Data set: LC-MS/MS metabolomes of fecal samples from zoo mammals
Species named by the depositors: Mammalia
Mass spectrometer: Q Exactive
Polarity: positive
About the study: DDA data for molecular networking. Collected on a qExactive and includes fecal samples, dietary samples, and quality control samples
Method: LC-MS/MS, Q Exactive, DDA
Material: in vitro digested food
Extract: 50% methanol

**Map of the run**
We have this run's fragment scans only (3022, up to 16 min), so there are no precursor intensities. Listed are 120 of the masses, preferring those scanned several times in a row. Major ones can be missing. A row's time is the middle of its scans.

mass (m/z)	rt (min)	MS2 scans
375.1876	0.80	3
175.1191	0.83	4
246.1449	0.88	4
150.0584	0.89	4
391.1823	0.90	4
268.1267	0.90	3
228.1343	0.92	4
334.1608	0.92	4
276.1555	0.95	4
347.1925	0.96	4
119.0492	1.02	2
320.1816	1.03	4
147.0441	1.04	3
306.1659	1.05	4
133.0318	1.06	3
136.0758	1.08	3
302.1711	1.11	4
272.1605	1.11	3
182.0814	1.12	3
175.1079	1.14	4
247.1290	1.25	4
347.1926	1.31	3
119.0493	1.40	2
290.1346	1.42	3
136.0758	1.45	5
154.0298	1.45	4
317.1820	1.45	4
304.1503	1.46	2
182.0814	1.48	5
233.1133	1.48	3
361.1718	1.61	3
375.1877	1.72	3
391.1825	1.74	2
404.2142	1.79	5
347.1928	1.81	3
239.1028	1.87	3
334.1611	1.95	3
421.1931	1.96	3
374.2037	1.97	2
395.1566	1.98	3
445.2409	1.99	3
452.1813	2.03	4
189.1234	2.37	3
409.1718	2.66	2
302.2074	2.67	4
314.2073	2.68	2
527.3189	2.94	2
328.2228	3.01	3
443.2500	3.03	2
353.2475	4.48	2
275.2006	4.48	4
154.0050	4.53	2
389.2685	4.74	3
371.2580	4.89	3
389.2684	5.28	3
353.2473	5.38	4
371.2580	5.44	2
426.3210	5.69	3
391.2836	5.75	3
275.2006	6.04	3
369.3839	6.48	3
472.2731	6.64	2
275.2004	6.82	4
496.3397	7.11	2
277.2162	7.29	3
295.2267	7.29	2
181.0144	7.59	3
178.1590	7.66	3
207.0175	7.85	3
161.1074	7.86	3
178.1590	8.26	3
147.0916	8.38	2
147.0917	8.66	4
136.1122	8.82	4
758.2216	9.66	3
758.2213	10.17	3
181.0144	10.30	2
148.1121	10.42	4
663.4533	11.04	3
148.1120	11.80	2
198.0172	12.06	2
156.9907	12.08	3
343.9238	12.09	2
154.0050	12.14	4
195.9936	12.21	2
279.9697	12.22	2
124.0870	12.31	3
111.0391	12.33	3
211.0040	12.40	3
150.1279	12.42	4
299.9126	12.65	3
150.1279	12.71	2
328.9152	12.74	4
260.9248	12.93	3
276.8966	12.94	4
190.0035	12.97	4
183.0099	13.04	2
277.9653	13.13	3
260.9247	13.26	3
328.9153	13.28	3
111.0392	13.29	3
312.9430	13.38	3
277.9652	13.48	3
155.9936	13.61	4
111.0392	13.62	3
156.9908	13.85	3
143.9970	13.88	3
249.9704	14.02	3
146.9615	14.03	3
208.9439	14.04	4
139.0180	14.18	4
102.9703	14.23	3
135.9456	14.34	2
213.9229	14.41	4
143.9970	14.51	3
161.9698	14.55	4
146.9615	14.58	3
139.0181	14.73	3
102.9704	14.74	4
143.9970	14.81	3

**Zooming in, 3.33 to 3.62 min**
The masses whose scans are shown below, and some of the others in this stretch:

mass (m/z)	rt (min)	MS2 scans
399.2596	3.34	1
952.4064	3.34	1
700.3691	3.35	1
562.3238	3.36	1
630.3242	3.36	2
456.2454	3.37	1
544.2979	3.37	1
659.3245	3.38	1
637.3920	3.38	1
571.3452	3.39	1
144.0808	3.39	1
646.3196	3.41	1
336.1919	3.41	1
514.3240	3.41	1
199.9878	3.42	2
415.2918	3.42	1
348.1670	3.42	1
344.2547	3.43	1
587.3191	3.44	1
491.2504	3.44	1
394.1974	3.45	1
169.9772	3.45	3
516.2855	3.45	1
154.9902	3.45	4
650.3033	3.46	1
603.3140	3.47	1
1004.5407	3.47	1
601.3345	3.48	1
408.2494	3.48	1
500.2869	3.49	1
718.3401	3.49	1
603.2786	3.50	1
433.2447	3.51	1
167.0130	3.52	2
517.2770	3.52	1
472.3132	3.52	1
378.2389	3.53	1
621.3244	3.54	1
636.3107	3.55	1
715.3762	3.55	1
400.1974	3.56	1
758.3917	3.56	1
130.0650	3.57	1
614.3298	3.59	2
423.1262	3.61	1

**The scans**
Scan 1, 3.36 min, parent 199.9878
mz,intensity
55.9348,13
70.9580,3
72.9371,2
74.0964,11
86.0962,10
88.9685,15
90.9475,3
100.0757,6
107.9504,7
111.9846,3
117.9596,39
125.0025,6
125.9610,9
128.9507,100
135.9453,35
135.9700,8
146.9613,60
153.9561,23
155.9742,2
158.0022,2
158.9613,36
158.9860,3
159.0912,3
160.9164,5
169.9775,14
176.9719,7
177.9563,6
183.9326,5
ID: Likely inorganic or metal-containing ion. Estimated probability 0.80.

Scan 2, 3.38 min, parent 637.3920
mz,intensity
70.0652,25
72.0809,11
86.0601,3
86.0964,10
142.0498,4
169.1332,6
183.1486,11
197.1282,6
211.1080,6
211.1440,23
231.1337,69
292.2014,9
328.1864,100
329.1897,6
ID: Best ion formula, uncertain: C31H53N6O8+. Another ion of the same compound would help confirm this. Estimated probability 0.78.
Assigned peaks: m/z 328.1864 C15H26N3O5+; m/z 292.2014 C16H26N3O2+; m/z 231.1337 C10H19N2O4+; m/z 211.1440 C11H19N2O2+; m/z 211.1080 C10H15N2O3+; m/z 197.1282 C10H17N2O2+; m/z 183.1486 C10H19N2O+; m/z 169.1332 C9H17N2O+; m/z 86.0964 C5H12N+; m/z 72.0809 C4H10N+; m/z 70.0652 C4H8N+

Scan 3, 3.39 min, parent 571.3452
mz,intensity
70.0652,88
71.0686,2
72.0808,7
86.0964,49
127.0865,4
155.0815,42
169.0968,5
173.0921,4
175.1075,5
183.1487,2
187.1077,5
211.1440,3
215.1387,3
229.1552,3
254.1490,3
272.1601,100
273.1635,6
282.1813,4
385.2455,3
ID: Best ion formula, uncertain: C26H47N6O8+. Another ion of the same compound would help confirm this. Estimated probability 0.87.
Assigned peaks: m/z 282.1813 C14H24N3O3+; m/z 272.1601 C12H22N3O4+; m/z 187.1077 C8H15N2O3+; m/z 175.1075 C7H15N2O3+; m/z 169.0968 C8H13N2O2+; m/z 155.0815 C7H11N2O2+; m/z 86.0964 C5H12N+; m/z 72.0808 C4H10N+; m/z 70.0652 C4H8N+

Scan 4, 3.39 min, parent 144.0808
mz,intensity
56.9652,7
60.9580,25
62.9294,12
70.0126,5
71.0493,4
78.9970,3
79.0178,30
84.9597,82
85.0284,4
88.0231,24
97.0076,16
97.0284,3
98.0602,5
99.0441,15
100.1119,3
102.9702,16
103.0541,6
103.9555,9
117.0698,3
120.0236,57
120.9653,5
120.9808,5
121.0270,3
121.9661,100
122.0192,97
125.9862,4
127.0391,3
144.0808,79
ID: Best ion formula, uncertain: C10H10N+. This spectrum alone may not be enough to confirm it. Some main peaks are unassigned, so the spectrum may be mixed.

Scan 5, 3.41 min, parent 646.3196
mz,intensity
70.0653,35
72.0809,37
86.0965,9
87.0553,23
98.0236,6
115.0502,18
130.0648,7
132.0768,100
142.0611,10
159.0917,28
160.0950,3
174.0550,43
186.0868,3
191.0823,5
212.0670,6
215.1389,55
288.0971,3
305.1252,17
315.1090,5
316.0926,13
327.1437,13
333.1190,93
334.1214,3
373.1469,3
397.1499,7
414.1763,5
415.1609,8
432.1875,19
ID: Best ion formula, uncertain: C30H44N7O9+. Another ion of the same compound would help confirm this. Estimated probability 0.52.
Assigned peaks: m/z 432.1875 C20H26N5O6+; m/z 415.1609 C20H23N4O6+; m/z 327.1437 C16H23O7+; m/z 316.0926 C15H14N3O5+; m/z 315.1090 C15H15N4O4+; m/z 305.1252 C14H17N4O4+; m/z 215.1389 C10H19N2O3+; m/z 191.0823 C10H11N2O2+; m/z 174.0550 C10H8NO2+; m/z 159.0917 C10H11N2+; m/z 142.0611 C5H8N3O2+; m/z 132.0768 C4H10N3O2+; m/z 130.0648 C9H8N+; m/z 115.0502 C4H7N2O2+; m/z 98.0236 C4H4NO2+; m/z 87.0553 C3H7N2O+; m/z 86.0965 C5H12N+; m/z 72.0809 C4H10N+; m/z 70.0653 C4H8N+

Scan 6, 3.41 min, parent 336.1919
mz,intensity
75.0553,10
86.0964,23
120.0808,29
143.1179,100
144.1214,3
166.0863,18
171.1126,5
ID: Ion C17H26N3O4+, likely [M+H]+ of C17H25N3O4; structure open. Estimated probability 0.99.
Assigned peaks: m/z 171.1126 C8H15N2O2+ loss of C9H11NO2; m/z 166.0863 C9H12NO2+ loss of C8H14N2O2; m/z 143.1179 C7H15N2O+ loss of C10H11NO3; m/z 120.0808 C8H10N+; m/z 86.0964 C5H12N+; m/z 75.0553 C2H7N2O+
Structure candidates for C17H25N3O4 [M+H]+, most likely first: 0.22 Gly-Ile-Phe, CCC(C)C(NC(=O)CN)C(=O)NC(Cc1ccccc1)C(=O)O; 0.19 Gly-Leu-Phe, CC(C)CC(NC(=O)CN)C(=O)NC(Cc1ccccc1)C(=O)O; 0.59 none of these

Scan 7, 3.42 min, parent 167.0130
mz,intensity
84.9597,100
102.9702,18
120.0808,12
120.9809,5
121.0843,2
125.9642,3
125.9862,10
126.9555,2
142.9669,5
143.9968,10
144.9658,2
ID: Likely inorganic or metal-containing ion. Estimated probability 0.80.

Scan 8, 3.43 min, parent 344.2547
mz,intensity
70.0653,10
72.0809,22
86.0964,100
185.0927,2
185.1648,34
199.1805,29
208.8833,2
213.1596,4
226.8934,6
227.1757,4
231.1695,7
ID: [M+H]+ of C17H33N3O4; a weak lead is Val-Leu-Ile, CCC(C)C(NC(=O)C(CC(C)C)NC(=O)C(N)C(C)C)C(=O)O or something close to it. Estimated probability 0.51. Class: Polypeptides.
Assigned peaks: m/z 231.1695 C11H23N2O3+ loss of C6H11NO; m/z 227.1757 C12H23N2O2+ loss of C5H11NO2; m/z 213.1596 C11H21N2O2+ loss of C6H13NO2; m/z 199.1805 C11H23N2O+ loss of C6H11NO3; m/z 185.1648 C10H21N2O+ loss of C7H13NO3; m/z 86.0964 C5H12N+; m/z 72.0809 C4H10N+; m/z 70.0653 C4H8N+

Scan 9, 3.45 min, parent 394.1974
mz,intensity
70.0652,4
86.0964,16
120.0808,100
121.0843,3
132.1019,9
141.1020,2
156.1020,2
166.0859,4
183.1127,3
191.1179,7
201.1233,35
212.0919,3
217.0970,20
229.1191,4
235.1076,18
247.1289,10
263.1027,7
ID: Ion C19H28N3O6+, likely [M+H]+ of C19H27N3O6; structure open. Estimated probability 1.00. Class: Polypeptides.
Assigned peaks: m/z 263.1027 C13H15N2O4+ loss of C6H13NO2; m/z 247.1289 C10H19N2O5+ loss of C9H9NO; m/z 235.1076 C12H15N2O3+ loss of C7H13NO3; m/z 217.0970 C12H13N2O2+ loss of C7H15NO4; m/z 201.1233 C9H17N2O3+ loss of C10H11NO3; m/z 191.1179 C11H15N2O+; m/z 132.1019 C6H14NO2+; m/z 120.0808 C8H10N+; m/z 86.0964 C5H12N+
Structure candidates for C19H27N3O6 [M+H]+, most likely first: 0.19 Phe-Asp-Ile, CCC(C)C(NC(=O)C(CC(=O)O)NC(=O)C(N)Cc1ccccc1)C(=O)O; 0.13 Phe-Asp-Leu, CC(C)CC(NC(=O)C(CC(=O)O)NC(=O)C(N)Cc1ccccc1)C(=O)O; 0.68 none of these

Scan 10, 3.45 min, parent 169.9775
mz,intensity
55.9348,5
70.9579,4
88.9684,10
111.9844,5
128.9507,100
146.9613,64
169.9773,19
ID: Likely inorganic or metal-containing ion. Estimated probability 0.80.

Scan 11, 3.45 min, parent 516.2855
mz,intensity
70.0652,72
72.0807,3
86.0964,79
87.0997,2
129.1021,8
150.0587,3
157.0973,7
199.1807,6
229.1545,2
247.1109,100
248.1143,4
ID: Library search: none. No formula scored well. Low-mass fragments fit 157.0973 C7H13N2O2+, 129.1021 C6H13N2O+, 86.0964 C5H12N+, 70.0652 C4H8N+.

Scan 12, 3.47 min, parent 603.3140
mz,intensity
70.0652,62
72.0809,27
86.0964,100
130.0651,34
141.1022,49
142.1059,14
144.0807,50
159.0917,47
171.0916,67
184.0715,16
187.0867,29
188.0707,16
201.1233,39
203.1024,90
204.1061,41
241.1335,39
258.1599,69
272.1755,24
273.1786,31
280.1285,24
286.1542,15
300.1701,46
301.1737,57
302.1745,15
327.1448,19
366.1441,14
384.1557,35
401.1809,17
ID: Ion C29H43N6O8+, likely [M+H]+ of C29H42N6O8; structure open. A better scan would help confirm this. Estimated probability 0.92.
Assigned peaks: m/z 401.1809 C20H25N4O5+; m/z 384.1557 C20H22N3O5+; m/z 366.1441 C20H20N3O4+; m/z 301.1737 C12H23N5O4+•; m/z 300.1701 C17H22N3O2+; m/z 286.1542 C16H20N3O2+; m/z 280.1285 C13H18N3O4+; m/z 272.1755 C16H22N3O+; m/z 258.1599 C15H20N3O+; m/z 241.1335 C15H17N2O+; m/z 203.1024 C8H15N2O4+; m/z 201.1233 C9H17N2O3+; m/z 188.0707 C11H10NO2+; m/z 187.0867 C11H11N2O+; m/z 184.0715 C7H10N3O3+; m/z 171.0916 C11H11N2+; m/z 159.0917 C10H11N2+; m/z 144.0807 C10H10N+; m/z 141.1022 C7H13N2O+; m/z 130.0651 C9H8N+; m/z 86.0964 C5H12N+; m/z 72.0809 C4H10N+; m/z 70.0652 C4H8N+

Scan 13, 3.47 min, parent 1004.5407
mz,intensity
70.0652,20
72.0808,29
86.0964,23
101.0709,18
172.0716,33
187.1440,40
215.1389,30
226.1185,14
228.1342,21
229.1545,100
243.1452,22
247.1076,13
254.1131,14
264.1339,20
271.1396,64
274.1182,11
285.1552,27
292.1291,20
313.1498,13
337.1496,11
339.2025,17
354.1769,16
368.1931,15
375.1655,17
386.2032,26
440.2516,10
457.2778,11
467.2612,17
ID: Best ion formula, uncertain: C46H74N11O14+. Estimated probability 0.82. Class: Polypeptides.
Assigned peaks: m/z 339.2025 C16H27N4O4+; m/z 292.1291 C14H18N3O4+; m/z 274.1182 C14H16N3O3+; m/z 264.1339 C13H18N3O3+; m/z 254.1131 C11H16N3O4+; m/z 247.1076 C13H15N2O3+; m/z 243.1452 C10H19N4O3+; m/z 229.1545 C11H21N2O3+; m/z 228.1342 C10H18N3O3+; m/z 226.1185 C10H16N3O3+; m/z 215.1389 C10H19N2O3+; m/z 187.1440 C9H19N2O2+; m/z 172.0716 C6H10N3O3+; m/z 101.0709 C4H9N2O+; m/z 86.0964 C5H12N+; m/z 72.0808 C4H10N+; m/z 70.0652 C4H8N+

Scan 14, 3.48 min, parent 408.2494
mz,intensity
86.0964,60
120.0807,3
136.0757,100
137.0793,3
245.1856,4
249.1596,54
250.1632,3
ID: [M+H]+ of C21H33N3O5; a weak lead is Tyr-Leu-Ile, CCC(C)C(NC(=O)C(CC(C)C)NC(=O)C(N)Cc1ccc(O)cc1)C(=O)O or something close to it. Estimated probability 0.52.
Assigned peaks: m/z 249.1596 C14H21N2O2+ loss of C7H13NO3; m/z 245.1856 C12H25N2O3+ loss of C9H9NO2; m/z 136.0757 C8H10NO+; m/z 86.0964 C5H12N+
Structure candidates for C21H33N3O5 [M+H]+, most likely first: 0.04 Tyr-Leu-Leu, CC(C)CC(NC(=O)C(CC(C)C)NC(=O)C(N)Cc1ccc(O)cc1)C(=O)O; 0.04 Tyr-Leu-Ile, CCC(C)C(NC(=O)C(CC(C)C)NC(=O)C(N)Cc1ccc(O)cc1)C(=O)O; 0.03 Neurotensin 11-13, CCC(C)C(NC(=O)C(N)Cc1ccc(O)cc1)C(=O)NC(CC(C)C)C(=O)O; 0.03 Leu-Tyr-Ile, CCC(C)C(NC(=O)C(Cc1ccc(O)cc1)NC(=O)C(N)CC(C)C)C(=O)O; 0.86 none of these

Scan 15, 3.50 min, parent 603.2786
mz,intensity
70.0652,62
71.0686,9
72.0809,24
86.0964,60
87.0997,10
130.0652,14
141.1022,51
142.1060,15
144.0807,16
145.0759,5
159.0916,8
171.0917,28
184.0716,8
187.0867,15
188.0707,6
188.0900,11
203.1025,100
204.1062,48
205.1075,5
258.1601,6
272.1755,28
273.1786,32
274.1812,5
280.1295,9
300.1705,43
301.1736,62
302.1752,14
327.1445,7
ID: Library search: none. No formula scored well. Low-mass fragments fit 171.0917 C11H11N2+, 159.0916 C10H11N2+, 145.0759 C9H9N2+, 144.0807 C10H10N+, 141.1022 C7H13N2O+, 130.0652 C9H8N+, 86.0964 C5H12N+, 72.0809 C4H10N+, 70.0652 C4H8N+.

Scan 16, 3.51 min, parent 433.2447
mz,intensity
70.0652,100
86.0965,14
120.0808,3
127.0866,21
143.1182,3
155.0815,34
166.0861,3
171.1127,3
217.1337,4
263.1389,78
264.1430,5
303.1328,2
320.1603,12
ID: Ion C22H33N4O5+, likely [M+H]+ of C22H32N4O5; structure open. Estimated probability 1.00. Class: Polypeptides.
Assigned peaks: m/z 320.1603 C16H22N3O4+ loss of C6H11NO; m/z 263.1389 C14H19N2O3+ loss of C8H14N2O2; m/z 217.1337 C13H17N2O+; m/z 155.0815 C7H11N2O2+; m/z 127.0866 C6H11N2O+; m/z 86.0965 C5H12N+; m/z 70.0652 C4H8N+
Structure candidates for C22H32N4O5 [M+H]+, most likely first: 0.09 CC(C)CC(N)C(=O)NCC(=O)N1CCCC1C(=O)NC(Cc1ccccc1)C(=O)O (in silico); 0.05 CCC(C)C(N)C(=O)NCC(=O)N1CCCC1C(=O)NC(Cc1ccccc1)C(=O)O (in silico); 0.86 none of these

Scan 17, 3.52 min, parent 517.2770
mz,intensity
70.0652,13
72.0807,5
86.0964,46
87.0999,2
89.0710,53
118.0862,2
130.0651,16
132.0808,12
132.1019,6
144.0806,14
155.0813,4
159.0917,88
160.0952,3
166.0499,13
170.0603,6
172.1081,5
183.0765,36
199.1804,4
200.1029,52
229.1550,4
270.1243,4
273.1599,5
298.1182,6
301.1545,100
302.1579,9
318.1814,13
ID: Ion C25H37N6O6+, likely [M+H]+ of C25H36N6O6; structure open. Estimated probability 0.99. Class: Polypeptides.
Assigned peaks: m/z 318.1814 C17H24N3O3+ loss of C8H13N3O3; m/z 301.1545 C17H21N2O3+; m/z 298.1182 C16H16N3O3+; m/z 273.1599 C16H21N2O2+; m/z 270.1243 C15H16N3O2+; m/z 229.1550 C11H21N2O3+; m/z 200.1029 C8H14N3O3+; m/z 183.0765 C8H11N2O3+; m/z 172.1081 C7H14N3O2+; m/z 170.0603 C11H8NO+; m/z 166.0499 C8H8NO3+; m/z 159.0917 C10H11N2+; m/z 155.0813 C7H11N2O2+; m/z 144.0806 C10H10N+; m/z 132.1019 C6H14NO2+; m/z 132.0808 C9H10N+; m/z 130.0651 C9H8N+; m/z 89.0710 C3H9N2O+; m/z 86.0964 C5H12N+; m/z 72.0807 C4H10N+; m/z 70.0652 C4H8N+
Structure candidates for C25H36N6O6 [M+H]+, most likely first: 0.07 CC(C)CC(NC(=O)C(Cc1c[nH]c2ccccc12)NC(=O)C(CCC(N)=O)NC(=O)C(C)N)C(=O)O (in silico); 0.04 CCC(C)C(NC(=O)C(Cc1c[nH]c2ccccc12)NC(=O)C(CCC(N)=O)NC(=O)C(C)N)C(=O)O (in silico); 0.89 none of these

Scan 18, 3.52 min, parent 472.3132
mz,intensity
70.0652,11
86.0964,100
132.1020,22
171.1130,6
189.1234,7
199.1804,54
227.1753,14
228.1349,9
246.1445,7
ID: [M+H]+ of C22H41N5O6; a weak lead is CC(C)CC(N)C(=O)NCC(=O)NCC(=O)NC(CC(C)C)C(=O)NC(CC(C)C)C(=O)O or something close to it. Estimated probability 0.52. Class: Polypeptides.
Assigned peaks: m/z 246.1445 C10H20N3O4+; m/z 228.1349 C10H18N3O3+; m/z 227.1753 C12H23N2O2+; m/z 199.1804 C11H23N2O+; m/z 189.1234 C8H17N2O3+; m/z 171.1130 C8H15N2O2+; m/z 132.1020 C6H14NO2+; m/z 86.0964 C5H12N+; m/z 70.0652 C4H8N+

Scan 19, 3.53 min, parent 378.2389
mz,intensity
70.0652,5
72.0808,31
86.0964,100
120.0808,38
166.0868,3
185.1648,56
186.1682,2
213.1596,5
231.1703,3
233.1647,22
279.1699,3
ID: Ion C20H32N3O4+, likely [M+H]+ of C20H31N3O4; structure open. Estimated probability 1.00. Class: Polypeptides.
Assigned peaks: m/z 233.1647 C14H21N2O+ loss of C6H11NO3; m/z 213.1596 C11H21N2O2+ loss of C9H11NO2; m/z 185.1648 C10H21N2O+ loss of C10H11NO3; m/z 120.0808 C8H10N+; m/z 86.0964 C5H12N+; m/z 72.0808 C4H10N+; m/z 70.0652 C4H8N+
Structure candidates for C20H31N3O4 [M+H]+, most likely first: 0.19 Val-Leu-Phe, CC(C)CC(NC(=O)C(N)C(C)C)C(=O)NC(Cc1ccccc1)C(=O)O; 0.08 Val-Ile-Phe, CCC(C)C(NC(=O)C(N)C(C)C)C(=O)NC(Cc1ccccc1)C(=O)O; 0.73 none of these

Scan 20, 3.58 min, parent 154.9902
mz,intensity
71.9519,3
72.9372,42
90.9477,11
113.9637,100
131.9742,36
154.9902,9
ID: Likely inorganic or metal-containing ion. Estimated probability 0.80.

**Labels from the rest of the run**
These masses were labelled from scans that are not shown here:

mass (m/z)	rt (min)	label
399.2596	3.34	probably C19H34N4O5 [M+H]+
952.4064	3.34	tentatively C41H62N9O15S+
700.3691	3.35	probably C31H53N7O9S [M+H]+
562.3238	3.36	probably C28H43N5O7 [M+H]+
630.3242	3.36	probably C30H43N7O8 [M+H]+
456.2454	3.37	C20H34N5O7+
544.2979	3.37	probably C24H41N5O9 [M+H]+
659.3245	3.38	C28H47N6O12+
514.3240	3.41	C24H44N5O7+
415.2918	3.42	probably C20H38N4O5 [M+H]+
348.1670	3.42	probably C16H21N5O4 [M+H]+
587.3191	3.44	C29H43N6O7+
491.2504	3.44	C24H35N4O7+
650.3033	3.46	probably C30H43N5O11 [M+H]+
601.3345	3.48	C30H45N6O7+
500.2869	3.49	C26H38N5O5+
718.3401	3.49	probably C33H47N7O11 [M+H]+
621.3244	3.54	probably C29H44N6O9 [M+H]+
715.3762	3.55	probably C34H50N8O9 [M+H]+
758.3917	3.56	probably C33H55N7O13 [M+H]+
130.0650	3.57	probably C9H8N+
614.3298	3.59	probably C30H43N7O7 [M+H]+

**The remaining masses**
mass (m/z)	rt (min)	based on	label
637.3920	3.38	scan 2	tentatively C31H53N6O8+
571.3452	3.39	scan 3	tentatively C26H47N6O8+
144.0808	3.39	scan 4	tentatively C10H10N+ (the spectrum may be mixed)
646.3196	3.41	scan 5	tentatively C30H44N7O9+
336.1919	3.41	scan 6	probably C17H25N3O4 [M+H]+
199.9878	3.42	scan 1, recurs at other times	probably an inorganic or metal-containing ion (perhaps background, or a peak's tail)
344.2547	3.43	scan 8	tentatively Val-Leu-Ile or an isomer, C17H33N3O4 [M+H]+
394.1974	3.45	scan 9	probably C19H27N3O6 [M+H]+
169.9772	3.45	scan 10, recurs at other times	probably an inorganic or metal-containing ion (perhaps background, or a peak's tail)
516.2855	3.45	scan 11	unassigned
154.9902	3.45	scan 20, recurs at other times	probably an inorganic or metal-containing ion (perhaps background, or a peak's tail)
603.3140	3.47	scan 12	probably C29H42N6O8 [M+H]+
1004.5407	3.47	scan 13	tentatively C46H74N11O14+
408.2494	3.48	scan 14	tentatively Tyr-Leu-Ile or an isomer, C21H33N3O5 [M+H]+
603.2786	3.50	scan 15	unassigned
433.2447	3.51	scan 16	probably C22H32N4O5 [M+H]+
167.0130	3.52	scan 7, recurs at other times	probably an inorganic or metal-containing ion (perhaps background, or a peak's tail)
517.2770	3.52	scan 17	probably C25H36N6O6 [M+H]+
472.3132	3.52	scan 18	tentatively CC(C)CC(N)C(=O)NCC(=O)NCC(=O)NC(CC(C)C)C(=O)NC(CC(C)C)C(=O)O or an isomer, C22H41N5O6 [M+H]+
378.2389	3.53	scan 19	probably C20H31N3O4 [M+H]+
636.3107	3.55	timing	probably [M+Na]+ of the molecule that gives 614.3298 (C30H43N7O7)
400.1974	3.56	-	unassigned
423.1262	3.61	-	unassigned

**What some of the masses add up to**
- At 3.59 min, 2 masses probably come from one molecule, C30H43N7O7: 614.3298 [M+H]+ and 636.3107 [M+Na]+.